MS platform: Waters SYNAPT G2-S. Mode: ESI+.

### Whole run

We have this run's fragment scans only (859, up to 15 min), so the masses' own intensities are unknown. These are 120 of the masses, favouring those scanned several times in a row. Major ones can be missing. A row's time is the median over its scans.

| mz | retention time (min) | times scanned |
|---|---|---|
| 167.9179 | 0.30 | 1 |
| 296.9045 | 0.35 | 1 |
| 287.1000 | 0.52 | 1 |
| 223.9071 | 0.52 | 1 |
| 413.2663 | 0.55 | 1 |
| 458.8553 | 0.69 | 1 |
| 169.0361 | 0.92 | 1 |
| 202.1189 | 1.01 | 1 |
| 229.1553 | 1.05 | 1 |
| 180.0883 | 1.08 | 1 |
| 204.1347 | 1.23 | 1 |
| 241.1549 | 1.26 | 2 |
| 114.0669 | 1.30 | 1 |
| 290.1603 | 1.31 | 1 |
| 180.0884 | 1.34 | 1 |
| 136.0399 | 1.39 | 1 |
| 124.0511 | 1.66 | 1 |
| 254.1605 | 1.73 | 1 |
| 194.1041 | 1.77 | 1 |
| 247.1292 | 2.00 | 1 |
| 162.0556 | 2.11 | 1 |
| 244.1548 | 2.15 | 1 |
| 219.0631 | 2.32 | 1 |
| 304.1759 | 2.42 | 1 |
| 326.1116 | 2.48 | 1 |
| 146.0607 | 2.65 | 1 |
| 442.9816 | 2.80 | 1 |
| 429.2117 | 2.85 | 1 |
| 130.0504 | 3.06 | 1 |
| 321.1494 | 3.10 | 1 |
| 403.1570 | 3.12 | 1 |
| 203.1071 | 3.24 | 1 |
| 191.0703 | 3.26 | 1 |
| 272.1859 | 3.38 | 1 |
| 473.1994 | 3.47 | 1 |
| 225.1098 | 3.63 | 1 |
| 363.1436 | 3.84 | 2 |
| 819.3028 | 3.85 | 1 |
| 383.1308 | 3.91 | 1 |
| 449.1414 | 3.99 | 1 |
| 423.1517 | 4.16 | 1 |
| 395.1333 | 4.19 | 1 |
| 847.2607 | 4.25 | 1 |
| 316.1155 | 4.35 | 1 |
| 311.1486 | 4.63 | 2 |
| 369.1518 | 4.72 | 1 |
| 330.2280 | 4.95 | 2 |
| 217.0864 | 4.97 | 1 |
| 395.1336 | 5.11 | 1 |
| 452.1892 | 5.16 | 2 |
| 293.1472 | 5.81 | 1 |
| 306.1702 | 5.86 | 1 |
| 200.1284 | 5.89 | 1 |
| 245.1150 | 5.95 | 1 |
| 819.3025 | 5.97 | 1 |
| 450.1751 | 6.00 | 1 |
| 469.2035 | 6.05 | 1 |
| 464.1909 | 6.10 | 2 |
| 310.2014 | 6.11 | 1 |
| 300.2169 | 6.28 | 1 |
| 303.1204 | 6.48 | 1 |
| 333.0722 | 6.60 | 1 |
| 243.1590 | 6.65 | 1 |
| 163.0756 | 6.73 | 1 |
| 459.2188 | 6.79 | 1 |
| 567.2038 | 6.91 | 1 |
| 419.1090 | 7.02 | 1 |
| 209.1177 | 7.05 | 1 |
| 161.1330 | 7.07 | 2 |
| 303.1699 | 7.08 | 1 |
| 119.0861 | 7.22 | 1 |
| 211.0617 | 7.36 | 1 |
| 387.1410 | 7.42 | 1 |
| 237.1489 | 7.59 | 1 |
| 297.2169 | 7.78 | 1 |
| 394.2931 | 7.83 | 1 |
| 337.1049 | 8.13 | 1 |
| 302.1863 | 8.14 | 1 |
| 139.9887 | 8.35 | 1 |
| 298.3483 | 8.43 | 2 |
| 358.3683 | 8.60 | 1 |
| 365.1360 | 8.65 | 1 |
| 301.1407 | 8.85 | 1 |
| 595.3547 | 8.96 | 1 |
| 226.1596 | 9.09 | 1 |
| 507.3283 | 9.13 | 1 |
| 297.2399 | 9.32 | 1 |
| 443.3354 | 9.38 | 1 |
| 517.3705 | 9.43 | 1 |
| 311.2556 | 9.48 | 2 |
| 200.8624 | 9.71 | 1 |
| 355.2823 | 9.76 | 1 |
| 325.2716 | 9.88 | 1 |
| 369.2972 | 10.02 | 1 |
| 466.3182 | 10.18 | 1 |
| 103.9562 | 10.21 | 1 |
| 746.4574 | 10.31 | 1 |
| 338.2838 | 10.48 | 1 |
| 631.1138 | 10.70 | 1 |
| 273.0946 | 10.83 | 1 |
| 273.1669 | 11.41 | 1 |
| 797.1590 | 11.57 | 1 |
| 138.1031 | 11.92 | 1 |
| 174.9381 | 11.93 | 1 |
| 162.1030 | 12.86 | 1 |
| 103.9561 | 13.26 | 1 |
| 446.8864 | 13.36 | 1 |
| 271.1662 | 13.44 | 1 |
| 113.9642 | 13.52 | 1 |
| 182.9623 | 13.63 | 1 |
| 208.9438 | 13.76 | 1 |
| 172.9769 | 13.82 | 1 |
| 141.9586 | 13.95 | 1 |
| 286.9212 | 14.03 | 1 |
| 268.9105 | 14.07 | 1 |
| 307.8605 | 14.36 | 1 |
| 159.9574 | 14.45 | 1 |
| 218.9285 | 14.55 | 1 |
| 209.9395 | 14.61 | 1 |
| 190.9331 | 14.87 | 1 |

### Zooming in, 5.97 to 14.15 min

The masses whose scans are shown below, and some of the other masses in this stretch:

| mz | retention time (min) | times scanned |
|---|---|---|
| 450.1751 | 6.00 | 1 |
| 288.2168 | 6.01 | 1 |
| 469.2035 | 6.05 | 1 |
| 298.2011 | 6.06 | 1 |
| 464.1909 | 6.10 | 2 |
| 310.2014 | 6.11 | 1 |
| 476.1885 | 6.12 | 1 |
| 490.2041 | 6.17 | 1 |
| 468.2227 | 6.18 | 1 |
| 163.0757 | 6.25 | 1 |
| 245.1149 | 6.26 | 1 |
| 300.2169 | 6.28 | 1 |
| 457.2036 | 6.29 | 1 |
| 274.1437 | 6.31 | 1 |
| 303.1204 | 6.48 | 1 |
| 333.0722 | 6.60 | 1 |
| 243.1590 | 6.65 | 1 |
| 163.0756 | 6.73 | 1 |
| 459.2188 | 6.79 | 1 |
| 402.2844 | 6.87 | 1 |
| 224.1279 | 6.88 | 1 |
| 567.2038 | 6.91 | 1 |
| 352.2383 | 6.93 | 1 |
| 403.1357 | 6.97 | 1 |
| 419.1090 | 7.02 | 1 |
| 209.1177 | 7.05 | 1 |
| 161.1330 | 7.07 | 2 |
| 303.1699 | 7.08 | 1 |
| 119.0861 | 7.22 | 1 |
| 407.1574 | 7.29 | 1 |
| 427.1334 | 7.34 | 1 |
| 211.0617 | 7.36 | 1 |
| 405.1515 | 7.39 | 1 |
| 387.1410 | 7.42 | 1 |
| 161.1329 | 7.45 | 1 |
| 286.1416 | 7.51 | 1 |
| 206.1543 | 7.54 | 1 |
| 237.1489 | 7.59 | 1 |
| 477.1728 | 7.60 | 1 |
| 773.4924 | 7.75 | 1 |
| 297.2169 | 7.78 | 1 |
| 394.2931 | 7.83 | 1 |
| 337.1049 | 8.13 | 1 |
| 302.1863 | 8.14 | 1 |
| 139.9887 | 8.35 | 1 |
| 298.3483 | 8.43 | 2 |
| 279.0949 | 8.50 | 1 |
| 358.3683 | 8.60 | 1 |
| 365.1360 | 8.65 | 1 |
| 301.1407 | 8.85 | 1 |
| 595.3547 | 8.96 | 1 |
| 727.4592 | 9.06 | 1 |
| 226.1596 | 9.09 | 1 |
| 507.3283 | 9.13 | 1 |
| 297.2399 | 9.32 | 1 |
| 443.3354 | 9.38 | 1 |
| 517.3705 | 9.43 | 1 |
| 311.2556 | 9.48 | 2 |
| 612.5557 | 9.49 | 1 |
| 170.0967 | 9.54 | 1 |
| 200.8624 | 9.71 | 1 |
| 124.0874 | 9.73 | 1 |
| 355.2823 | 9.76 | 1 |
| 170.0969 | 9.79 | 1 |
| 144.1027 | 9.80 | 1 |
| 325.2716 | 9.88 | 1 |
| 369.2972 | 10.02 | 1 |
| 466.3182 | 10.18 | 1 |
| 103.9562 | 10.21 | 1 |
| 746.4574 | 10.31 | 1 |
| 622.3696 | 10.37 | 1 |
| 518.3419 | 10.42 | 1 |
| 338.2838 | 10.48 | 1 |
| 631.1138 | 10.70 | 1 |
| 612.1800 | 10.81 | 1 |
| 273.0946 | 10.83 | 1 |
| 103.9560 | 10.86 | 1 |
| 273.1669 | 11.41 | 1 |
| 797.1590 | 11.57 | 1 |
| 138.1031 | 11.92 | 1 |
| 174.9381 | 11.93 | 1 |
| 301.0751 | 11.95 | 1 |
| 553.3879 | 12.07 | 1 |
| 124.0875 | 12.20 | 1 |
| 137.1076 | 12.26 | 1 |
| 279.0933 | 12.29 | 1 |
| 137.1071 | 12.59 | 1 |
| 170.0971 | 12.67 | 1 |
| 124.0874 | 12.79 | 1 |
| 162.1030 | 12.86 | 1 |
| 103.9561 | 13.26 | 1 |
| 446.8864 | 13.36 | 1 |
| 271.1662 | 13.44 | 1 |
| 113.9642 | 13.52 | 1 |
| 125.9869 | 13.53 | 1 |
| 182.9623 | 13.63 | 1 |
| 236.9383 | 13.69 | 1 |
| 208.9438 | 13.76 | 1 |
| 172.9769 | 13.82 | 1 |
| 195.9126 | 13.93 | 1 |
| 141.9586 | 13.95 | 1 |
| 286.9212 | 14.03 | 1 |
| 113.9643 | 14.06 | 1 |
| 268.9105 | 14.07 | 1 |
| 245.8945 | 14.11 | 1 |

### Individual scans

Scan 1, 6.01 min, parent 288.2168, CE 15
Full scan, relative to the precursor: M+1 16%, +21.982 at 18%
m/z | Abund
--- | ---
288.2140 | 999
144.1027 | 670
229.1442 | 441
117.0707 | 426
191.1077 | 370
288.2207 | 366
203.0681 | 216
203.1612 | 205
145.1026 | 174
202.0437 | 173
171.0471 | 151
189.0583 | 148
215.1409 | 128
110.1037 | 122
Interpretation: Best ion formula, uncertain: C15H30NO4+.

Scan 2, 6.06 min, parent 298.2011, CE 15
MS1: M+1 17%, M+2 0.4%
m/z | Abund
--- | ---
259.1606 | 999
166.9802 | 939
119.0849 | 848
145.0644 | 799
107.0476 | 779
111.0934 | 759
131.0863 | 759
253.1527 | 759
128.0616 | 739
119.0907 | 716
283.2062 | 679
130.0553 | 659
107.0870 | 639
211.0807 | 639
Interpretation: Best ion formula, uncertain: C16H28NO4+. Much of the strong signal is not assigned to this ion.

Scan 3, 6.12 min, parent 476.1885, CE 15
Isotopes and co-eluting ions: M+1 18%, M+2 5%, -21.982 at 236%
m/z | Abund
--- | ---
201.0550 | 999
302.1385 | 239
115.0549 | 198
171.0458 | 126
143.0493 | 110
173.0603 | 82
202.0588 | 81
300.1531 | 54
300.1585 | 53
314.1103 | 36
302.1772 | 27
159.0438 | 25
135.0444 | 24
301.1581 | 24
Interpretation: Likely formula C22H31NO9 ([M+Na]+, ion C22H31NNaO9+). This ion alone may not settle the call.
Peaks:
- 115.0549: C9H7+
- 143.0493: C10H7O+
- 173.0603: C11H9O2+
- 201.0550: C12H9O3+

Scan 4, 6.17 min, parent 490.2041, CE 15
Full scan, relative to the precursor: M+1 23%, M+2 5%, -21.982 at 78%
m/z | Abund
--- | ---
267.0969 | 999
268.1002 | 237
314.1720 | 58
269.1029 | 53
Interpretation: Likely formula C23H33NO9 ([M+Na]+, ion C23H33NNaO9+). This ion alone may not settle the call.
Peaks:
- 314.1720: C17H25NNaO3+

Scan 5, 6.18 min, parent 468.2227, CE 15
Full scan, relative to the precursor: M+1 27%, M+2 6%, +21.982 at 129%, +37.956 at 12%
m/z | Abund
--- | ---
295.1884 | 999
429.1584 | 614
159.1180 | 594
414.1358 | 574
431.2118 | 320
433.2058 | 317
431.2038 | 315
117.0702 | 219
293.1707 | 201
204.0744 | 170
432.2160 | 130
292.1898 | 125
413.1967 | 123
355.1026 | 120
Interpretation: Elutes with scan 4, and together they fit one molecule, C23H33NO9, as [M+Na]+ there and [M+H]+ here. The ion is then C23H34NO9+.

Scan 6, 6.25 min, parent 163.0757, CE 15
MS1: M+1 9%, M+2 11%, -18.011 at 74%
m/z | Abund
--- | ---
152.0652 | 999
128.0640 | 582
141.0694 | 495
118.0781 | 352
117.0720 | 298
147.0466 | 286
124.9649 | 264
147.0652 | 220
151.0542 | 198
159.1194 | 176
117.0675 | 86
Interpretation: The ion is C10H11O2+. This scan alone may not settle the call. Much of the strong signal is not assigned to this ion.

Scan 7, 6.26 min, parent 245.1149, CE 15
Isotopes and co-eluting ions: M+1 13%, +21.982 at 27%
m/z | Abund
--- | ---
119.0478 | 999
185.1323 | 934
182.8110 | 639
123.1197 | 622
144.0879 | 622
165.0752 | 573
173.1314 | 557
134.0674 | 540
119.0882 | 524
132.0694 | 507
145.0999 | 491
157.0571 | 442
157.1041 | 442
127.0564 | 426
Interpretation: Best ion formula, uncertain: C13H18NaO3+. This ion alone may not settle the call. Much of the strong signal is not assigned to this ion.

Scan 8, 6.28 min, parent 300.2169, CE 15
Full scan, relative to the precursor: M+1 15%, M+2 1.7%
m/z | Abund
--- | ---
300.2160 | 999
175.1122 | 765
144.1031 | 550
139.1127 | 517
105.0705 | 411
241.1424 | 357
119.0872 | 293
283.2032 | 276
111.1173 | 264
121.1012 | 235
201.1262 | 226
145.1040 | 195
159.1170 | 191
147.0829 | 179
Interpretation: Best ion formula, uncertain: C16H30NO4+. This scan alone may not settle the call.
Peaks:
- 105.0705: C8H9+
- 111.1173: C8H15+
- 121.1012: C9H13+
- 139.1127: C9H15O+
- 144.1031: C7H14NO2+
- 159.1170: C12H15+
- 201.1262: C14H17O+
- 241.1424: C13H21O4+ (loss of C3H9N)
- 300.2160: precursor

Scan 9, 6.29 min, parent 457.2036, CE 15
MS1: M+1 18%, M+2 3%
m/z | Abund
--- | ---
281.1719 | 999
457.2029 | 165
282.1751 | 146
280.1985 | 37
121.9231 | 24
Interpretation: Reads as metal adduct ion.

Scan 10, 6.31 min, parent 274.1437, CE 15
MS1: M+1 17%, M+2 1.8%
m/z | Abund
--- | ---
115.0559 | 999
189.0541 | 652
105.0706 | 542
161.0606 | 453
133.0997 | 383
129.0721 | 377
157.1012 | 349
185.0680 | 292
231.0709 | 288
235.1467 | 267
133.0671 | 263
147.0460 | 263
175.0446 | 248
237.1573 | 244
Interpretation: The ion is C16H20NO3+. Much of the strong signal is not assigned to this ion.

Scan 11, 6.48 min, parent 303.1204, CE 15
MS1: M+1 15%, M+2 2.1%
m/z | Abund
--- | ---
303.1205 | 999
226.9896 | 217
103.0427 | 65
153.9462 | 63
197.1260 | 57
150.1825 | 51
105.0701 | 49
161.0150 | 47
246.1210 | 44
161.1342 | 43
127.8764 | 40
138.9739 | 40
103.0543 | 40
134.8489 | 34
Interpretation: Low-mass fragments fit 105.0701 C8H9+, 103.0543 C8H7+. No confident formula. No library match.

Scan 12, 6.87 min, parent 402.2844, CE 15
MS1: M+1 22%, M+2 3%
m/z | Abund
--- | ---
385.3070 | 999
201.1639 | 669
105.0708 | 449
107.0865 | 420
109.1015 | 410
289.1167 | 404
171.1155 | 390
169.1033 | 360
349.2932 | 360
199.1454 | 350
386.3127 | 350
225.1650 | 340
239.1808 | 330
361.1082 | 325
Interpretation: Best ion formula, uncertain: C21H40NO6+. This spectrum alone may not be enough to confirm it. Much of the strong signal is not assigned to this ion.

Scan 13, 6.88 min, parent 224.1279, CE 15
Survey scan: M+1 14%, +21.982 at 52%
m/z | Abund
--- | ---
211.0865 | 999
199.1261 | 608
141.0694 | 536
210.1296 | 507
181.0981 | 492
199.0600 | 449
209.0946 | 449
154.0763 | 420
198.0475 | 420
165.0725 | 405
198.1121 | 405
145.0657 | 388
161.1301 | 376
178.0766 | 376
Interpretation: Best ion formula, uncertain: C12H18NO3+. This scan alone may not settle the call. Much of the strong signal is not assigned to this ion.

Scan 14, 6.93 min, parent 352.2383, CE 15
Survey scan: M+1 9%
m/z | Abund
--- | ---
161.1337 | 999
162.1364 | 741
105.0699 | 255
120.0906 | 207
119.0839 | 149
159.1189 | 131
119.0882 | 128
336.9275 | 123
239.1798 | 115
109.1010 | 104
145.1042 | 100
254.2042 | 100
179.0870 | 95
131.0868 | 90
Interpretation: Low-mass fragments fit 161.1337 C12H17+, 131.0868 C10H11+, 105.0699 C8H9+. No confident formula. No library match.

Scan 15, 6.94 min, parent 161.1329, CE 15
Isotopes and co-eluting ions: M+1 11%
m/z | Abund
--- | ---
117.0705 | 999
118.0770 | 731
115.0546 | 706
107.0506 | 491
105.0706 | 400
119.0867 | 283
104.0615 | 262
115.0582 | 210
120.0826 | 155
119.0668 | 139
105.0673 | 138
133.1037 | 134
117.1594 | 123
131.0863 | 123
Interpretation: Losses from the precursor: C3H6 to 119.0867, C4H8 to 105.0706. Low-mass fragments fit 131.0863 C10H11+, 119.0867 C9H11+, 117.0705 C9H9+, 105.0706 C8H9+. No confident formula. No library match.

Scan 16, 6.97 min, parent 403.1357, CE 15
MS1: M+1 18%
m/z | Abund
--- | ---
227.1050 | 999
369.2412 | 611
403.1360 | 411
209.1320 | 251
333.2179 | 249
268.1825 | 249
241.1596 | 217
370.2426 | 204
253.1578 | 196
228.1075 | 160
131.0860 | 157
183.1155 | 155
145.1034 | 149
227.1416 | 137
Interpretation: Best ion formula, uncertain: C19H24NaO8+.
Peaks:
- 131.0860: C10H11+
- 227.1050: C13H16NaO2+
- 241.1596: C17H21O+
- 403.1360: precursor

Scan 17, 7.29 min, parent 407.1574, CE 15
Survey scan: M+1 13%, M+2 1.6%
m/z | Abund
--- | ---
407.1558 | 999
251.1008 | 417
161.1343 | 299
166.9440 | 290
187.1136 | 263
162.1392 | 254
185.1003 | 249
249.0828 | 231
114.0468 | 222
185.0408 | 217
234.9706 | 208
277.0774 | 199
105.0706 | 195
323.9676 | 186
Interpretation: Low-mass fragments fit 105.0706 C8H9+. No confident formula. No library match.

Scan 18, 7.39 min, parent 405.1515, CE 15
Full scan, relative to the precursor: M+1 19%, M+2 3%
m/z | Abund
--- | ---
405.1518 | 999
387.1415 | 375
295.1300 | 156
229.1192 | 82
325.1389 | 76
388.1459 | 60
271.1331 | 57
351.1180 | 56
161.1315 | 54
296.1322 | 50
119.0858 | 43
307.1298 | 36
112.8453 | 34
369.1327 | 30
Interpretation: Best ion formula, uncertain: C19H26NaO8+.
Peaks:
- 119.0858: C9H11+
- 229.1192: C13H18NaO2+
- 295.1300: C17H20NaO3+
- 325.1389: C18H22NaO4+ (loss of CH4O4)
- 387.1415: C19H24NaO7+ (loss of H2O)
- 405.1518: precursor

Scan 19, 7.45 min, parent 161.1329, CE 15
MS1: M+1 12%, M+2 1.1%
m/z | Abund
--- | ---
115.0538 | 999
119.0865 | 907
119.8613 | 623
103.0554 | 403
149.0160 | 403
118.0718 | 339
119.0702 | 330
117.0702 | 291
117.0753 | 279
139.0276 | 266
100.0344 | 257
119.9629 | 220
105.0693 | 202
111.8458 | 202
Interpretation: Best ion formula, uncertain: C12H17+. This scan alone may not settle the call. Much of the strong signal is not assigned to this ion.

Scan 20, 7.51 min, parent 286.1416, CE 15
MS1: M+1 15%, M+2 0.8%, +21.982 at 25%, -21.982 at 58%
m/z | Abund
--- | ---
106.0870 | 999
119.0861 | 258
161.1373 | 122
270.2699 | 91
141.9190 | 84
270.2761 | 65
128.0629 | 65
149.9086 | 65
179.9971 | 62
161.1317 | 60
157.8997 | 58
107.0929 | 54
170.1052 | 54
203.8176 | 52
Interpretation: [M+H]+ of C17H19NO3; best candidate, uncertain: Piperine, O=C(C=CC=Cc1ccc2c(c1)OCO2)N1CCCCC1. This scan alone may not settle the call.
Peaks:
- 106.0870: C4H12NO2+
- 119.0861: C9H11+
- 161.1317: C12H17+
Structure candidates for C17H19NO3 [M+H]+, most likely first:
- Piperine, O=C(C=CC=Cc1ccc2c(c1)OCO2)N1CCCCC1 53%
- 5-(1,3-benzodioxol-5-yl)-N-cyclopentylpenta-2,4-dienamide, O=C(C=CC=Cc1ccc2c(c1)OCO2)NC1CCCC1 3%
- other 44%

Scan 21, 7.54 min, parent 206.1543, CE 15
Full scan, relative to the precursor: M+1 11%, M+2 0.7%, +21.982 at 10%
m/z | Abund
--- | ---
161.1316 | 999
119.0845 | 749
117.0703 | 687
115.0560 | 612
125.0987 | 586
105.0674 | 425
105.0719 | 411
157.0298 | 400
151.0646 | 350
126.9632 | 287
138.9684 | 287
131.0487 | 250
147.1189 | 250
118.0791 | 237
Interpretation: Best ion formula, uncertain: C13H20NO+. Much of the strong signal is not assigned to this ion.

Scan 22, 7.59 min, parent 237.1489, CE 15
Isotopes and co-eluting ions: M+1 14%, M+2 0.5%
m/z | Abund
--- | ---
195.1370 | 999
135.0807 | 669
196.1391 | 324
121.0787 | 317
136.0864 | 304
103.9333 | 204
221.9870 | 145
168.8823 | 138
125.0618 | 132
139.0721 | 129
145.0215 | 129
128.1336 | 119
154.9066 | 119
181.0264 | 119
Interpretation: The ion is C14H21O3+. Much of the strong signal is not assigned to this ion.

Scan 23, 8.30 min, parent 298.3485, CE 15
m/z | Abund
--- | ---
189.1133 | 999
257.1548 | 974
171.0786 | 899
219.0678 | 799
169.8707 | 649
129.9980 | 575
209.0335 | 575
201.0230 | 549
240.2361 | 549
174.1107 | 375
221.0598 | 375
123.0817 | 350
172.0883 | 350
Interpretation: Best ion formula, uncertain: C20H44N+. This scan alone may not settle the call. Much of the strong signal is not assigned to this ion.

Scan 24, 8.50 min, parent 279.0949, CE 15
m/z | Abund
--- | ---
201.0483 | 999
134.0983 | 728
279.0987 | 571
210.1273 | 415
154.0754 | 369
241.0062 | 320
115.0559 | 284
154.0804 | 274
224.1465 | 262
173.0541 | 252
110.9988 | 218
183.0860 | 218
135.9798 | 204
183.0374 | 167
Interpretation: Best ion formula, uncertain: C18H16OP+. This scan alone may not settle the call. Much of the strong signal is not assigned to this ion. The spectrum may be mixed.

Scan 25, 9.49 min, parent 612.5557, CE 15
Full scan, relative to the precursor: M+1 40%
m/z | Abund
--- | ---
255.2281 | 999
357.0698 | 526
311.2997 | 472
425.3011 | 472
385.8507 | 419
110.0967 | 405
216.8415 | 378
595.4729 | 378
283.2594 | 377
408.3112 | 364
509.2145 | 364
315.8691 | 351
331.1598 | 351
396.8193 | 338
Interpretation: Best ion formula, uncertain: C37H74NO5+. Much of the strong signal is not assigned to this ion.

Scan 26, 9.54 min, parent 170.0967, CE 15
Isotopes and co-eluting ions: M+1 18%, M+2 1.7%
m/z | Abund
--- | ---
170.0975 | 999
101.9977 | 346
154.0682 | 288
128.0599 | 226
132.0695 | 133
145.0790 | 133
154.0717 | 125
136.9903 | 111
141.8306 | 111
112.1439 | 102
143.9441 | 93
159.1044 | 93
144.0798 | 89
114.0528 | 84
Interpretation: Best ion formula, uncertain: C12H12N+. This scan alone may not settle the call. Much of the strong signal is not assigned to this ion.

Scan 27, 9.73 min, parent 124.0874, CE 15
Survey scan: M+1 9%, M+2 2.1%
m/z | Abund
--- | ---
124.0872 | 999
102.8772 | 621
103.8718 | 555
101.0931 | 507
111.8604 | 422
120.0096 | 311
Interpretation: Best ion formula, uncertain: C6H10N3+. This scan alone may not settle the call. Much of the strong signal is not assigned to this ion.

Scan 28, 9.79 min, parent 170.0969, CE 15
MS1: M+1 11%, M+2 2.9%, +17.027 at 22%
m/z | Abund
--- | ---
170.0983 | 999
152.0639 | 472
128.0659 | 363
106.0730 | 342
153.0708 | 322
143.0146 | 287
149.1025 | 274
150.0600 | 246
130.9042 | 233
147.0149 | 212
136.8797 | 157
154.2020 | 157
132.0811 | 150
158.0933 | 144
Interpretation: Losses from the precursor: NH3 to 153.0708. No confident formula. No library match.

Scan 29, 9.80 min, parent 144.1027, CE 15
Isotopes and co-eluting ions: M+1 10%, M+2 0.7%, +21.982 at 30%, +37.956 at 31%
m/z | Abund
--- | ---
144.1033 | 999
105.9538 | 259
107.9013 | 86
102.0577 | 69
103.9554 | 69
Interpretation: The ion is C7H14NO2+. This scan alone may not settle the call.

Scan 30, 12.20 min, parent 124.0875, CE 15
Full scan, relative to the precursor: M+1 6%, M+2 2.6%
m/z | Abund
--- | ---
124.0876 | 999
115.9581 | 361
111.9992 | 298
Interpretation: Best ion formula, uncertain: C6H10N3+. This scan alone may not settle the call.

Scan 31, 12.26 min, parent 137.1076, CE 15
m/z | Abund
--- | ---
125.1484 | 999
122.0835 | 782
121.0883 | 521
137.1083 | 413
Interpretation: Likely formula C8H12N2 ([M+H]+, ion C8H13N2+). The spectrum may be mixed.
Structure candidates, most likely first:
- N,n-dimethyl-1,4-phenylenediamine, CN(C)c1ccc(N)cc1 as [M+H]+ 32%
- 2-propan-2-ylpyridin-1-ium-1-amine, CC(C)c1cccc[n+]1N as [M]+ 12%
- 2,3-di(ethylidene)-1,4-dihydropyrazine, CC=C1NC=CNC1=CC as [M+H]+ 10%
- other 46%

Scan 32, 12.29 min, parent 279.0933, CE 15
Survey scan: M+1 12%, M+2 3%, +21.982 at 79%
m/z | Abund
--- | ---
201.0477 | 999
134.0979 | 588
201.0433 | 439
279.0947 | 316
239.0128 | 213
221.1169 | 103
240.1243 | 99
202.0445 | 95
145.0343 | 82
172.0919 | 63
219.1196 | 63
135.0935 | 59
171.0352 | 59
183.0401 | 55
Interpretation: The ion is C18H16OP+. This scan alone may not settle the call. Much of the strong signal is not assigned to this ion.

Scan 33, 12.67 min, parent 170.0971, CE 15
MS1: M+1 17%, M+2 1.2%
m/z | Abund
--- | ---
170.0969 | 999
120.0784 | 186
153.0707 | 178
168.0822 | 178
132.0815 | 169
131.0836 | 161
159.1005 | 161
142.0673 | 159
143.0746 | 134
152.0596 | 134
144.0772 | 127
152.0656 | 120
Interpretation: The ion is C12H12N+. This scan alone may not settle the call.

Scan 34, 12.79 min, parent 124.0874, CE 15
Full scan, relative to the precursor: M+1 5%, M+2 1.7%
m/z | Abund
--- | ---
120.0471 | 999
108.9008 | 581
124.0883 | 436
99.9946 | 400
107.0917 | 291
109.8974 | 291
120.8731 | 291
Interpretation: The ion is C6H10N3+. This scan alone may not settle the call. Much of the strong signal is not assigned to this ion.

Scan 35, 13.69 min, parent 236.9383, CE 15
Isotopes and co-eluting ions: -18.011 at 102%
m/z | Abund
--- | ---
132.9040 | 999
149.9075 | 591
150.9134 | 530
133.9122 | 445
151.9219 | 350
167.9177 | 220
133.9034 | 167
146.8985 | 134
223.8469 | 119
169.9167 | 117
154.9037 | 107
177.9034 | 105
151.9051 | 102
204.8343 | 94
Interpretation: Reads as inorganic or metal-containing ion.

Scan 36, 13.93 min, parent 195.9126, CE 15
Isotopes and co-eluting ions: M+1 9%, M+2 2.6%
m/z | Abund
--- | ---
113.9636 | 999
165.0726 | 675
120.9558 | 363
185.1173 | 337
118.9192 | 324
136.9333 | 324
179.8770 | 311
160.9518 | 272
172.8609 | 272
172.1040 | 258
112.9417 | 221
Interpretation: Reads as inorganic or metal-containing ion. This scan alone may not settle the call.

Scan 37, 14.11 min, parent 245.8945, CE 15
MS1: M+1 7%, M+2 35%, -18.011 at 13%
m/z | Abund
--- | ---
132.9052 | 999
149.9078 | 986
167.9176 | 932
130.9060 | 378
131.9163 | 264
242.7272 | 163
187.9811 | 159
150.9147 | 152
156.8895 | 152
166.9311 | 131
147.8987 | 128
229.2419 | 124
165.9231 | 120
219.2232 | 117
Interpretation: Reads as inorganic or metal-containing ion.

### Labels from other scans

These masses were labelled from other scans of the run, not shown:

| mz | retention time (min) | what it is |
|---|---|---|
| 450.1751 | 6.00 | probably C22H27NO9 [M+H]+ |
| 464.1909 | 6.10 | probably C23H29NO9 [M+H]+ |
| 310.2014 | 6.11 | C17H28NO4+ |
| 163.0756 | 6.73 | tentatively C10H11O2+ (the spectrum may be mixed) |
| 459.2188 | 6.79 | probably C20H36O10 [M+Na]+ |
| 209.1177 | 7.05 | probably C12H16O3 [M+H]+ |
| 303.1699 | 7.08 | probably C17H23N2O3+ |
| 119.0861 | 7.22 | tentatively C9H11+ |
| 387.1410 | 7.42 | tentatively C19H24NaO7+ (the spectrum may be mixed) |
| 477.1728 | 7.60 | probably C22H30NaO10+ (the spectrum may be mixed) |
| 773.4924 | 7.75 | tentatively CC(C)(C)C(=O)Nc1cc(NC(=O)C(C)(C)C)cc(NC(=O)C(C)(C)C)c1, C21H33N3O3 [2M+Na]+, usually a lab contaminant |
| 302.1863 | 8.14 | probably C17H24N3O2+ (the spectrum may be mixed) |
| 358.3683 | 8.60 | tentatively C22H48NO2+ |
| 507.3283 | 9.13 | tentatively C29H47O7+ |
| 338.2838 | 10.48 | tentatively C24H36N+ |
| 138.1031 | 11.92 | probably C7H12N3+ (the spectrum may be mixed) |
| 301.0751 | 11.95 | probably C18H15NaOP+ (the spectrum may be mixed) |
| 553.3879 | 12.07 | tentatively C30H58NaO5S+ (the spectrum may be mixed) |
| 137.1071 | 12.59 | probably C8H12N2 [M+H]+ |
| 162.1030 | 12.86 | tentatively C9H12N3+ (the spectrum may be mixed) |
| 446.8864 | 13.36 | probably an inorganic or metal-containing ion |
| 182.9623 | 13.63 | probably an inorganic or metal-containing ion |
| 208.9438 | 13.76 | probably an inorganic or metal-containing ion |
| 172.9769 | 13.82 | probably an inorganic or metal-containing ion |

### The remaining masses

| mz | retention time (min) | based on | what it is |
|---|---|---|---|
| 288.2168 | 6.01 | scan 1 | tentatively C15H30NO4+ |
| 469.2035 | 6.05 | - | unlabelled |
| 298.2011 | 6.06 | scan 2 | tentatively C16H28NO4+ (the spectrum may be mixed) |
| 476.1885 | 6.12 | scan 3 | probably C22H31NO9 [M+Na]+ |
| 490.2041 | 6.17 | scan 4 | probably C23H33NO9 [M+Na]+ |
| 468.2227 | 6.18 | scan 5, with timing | probably [M+H]+ of the molecule that gives 490.2041 (C23H33NO9) |
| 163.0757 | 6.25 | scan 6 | probably C10H11O2+ (the spectrum may be mixed) |
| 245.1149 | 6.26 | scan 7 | tentatively C13H18NaO3+ (the spectrum may be mixed) |
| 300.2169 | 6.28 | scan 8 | tentatively C16H30NO4+ |
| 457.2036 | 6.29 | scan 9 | probably a metal adduct ion |
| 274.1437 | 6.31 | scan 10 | probably C16H20NO3+ (the spectrum may be mixed) |
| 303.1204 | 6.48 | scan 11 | unlabelled |
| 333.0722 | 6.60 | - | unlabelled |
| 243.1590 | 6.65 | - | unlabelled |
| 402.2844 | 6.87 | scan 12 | tentatively C21H40NO6+ (the spectrum may be mixed) |
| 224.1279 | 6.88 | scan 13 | tentatively C12H18NO3+ (the spectrum may be mixed) |
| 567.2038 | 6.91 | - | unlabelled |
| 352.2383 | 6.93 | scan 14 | unlabelled |
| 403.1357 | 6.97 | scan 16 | tentatively C19H24NaO8+ |
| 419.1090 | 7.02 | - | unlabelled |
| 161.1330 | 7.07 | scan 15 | unlabelled |
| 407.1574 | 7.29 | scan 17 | unlabelled |
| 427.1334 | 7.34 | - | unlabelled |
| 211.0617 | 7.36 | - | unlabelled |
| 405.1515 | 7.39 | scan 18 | tentatively C19H26NaO8+ |
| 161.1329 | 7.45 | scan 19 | tentatively C12H17+ (the spectrum may be mixed) |
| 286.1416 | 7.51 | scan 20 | tentatively Piperine, C17H19NO3 [M+H]+ |
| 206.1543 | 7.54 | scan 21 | tentatively C13H20NO+ (the spectrum may be mixed) |
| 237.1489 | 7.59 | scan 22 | probably C14H21O3+ (the spectrum may be mixed) |
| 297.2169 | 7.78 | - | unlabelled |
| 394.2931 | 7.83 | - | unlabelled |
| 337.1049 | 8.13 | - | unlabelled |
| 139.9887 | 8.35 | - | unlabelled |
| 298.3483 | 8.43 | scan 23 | tentatively C20H44N+ (the spectrum may be mixed) |
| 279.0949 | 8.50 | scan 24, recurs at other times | tentatively C18H16OP+ (the spectrum may be mixed) (perhaps background, or a peak's tail) |
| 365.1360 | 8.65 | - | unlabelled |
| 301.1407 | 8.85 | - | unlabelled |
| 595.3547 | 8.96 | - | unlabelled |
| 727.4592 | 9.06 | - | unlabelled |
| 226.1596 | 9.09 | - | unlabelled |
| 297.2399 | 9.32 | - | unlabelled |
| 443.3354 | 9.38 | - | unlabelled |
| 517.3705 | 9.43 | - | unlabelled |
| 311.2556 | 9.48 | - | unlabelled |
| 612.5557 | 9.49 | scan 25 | tentatively C37H74NO5+ (the spectrum may be mixed) |
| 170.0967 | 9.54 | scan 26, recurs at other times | tentatively C12H12N+ (the spectrum may be mixed) (perhaps background, or a peak's tail) |
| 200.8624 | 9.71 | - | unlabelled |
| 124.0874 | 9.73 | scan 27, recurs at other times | tentatively C6H10N3+ (the spectrum may be mixed) (perhaps background, or a peak's tail) |
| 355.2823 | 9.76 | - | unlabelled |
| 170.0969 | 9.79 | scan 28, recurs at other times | unlabelled (perhaps background, or a peak's tail) |
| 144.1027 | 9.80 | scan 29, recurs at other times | probably C7H14NO2+ (perhaps background, or a peak's tail) |
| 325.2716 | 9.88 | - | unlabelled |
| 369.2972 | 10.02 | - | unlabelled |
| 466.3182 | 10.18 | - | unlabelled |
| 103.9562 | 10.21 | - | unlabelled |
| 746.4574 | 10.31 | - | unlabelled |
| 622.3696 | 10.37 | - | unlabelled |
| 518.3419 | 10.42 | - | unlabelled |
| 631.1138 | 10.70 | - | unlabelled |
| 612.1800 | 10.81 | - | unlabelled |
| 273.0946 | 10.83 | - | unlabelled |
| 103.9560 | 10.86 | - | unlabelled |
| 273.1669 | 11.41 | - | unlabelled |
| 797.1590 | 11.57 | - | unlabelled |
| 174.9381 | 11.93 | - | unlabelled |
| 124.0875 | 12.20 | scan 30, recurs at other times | tentatively C6H10N3+ (perhaps background, or a peak's tail) |
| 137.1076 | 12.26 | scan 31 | probably C8H12N2 [M+H]+ (the spectrum may be mixed) |
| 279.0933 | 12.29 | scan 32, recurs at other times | probably C18H16OP+ (the spectrum may be mixed) (perhaps background, or a peak's tail) |
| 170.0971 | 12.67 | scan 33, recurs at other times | probably C12H12N+ (perhaps background, or a peak's tail) |
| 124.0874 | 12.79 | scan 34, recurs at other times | probably C6H10N3+ (the spectrum may be mixed) (perhaps background, or a peak's tail) |
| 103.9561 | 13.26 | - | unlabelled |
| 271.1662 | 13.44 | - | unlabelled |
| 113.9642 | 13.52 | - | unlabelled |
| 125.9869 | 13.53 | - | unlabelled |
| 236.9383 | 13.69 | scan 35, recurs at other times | probably an inorganic or metal-containing ion (perhaps background, or a peak's tail) |
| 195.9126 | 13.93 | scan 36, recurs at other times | probably an inorganic or metal-containing ion (perhaps background, or a peak's tail) |
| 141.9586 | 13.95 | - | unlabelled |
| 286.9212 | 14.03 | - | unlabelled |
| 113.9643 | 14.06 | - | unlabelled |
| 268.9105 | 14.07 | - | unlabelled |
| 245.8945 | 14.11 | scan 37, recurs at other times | probably an inorganic or metal-containing ion (perhaps background, or a peak's tail) |

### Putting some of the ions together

- At 6.17 min, 2 masses probably come from one molecule, C23H33NO9: 490.2041 [M+Na]+ and 468.2227 [M+H]+.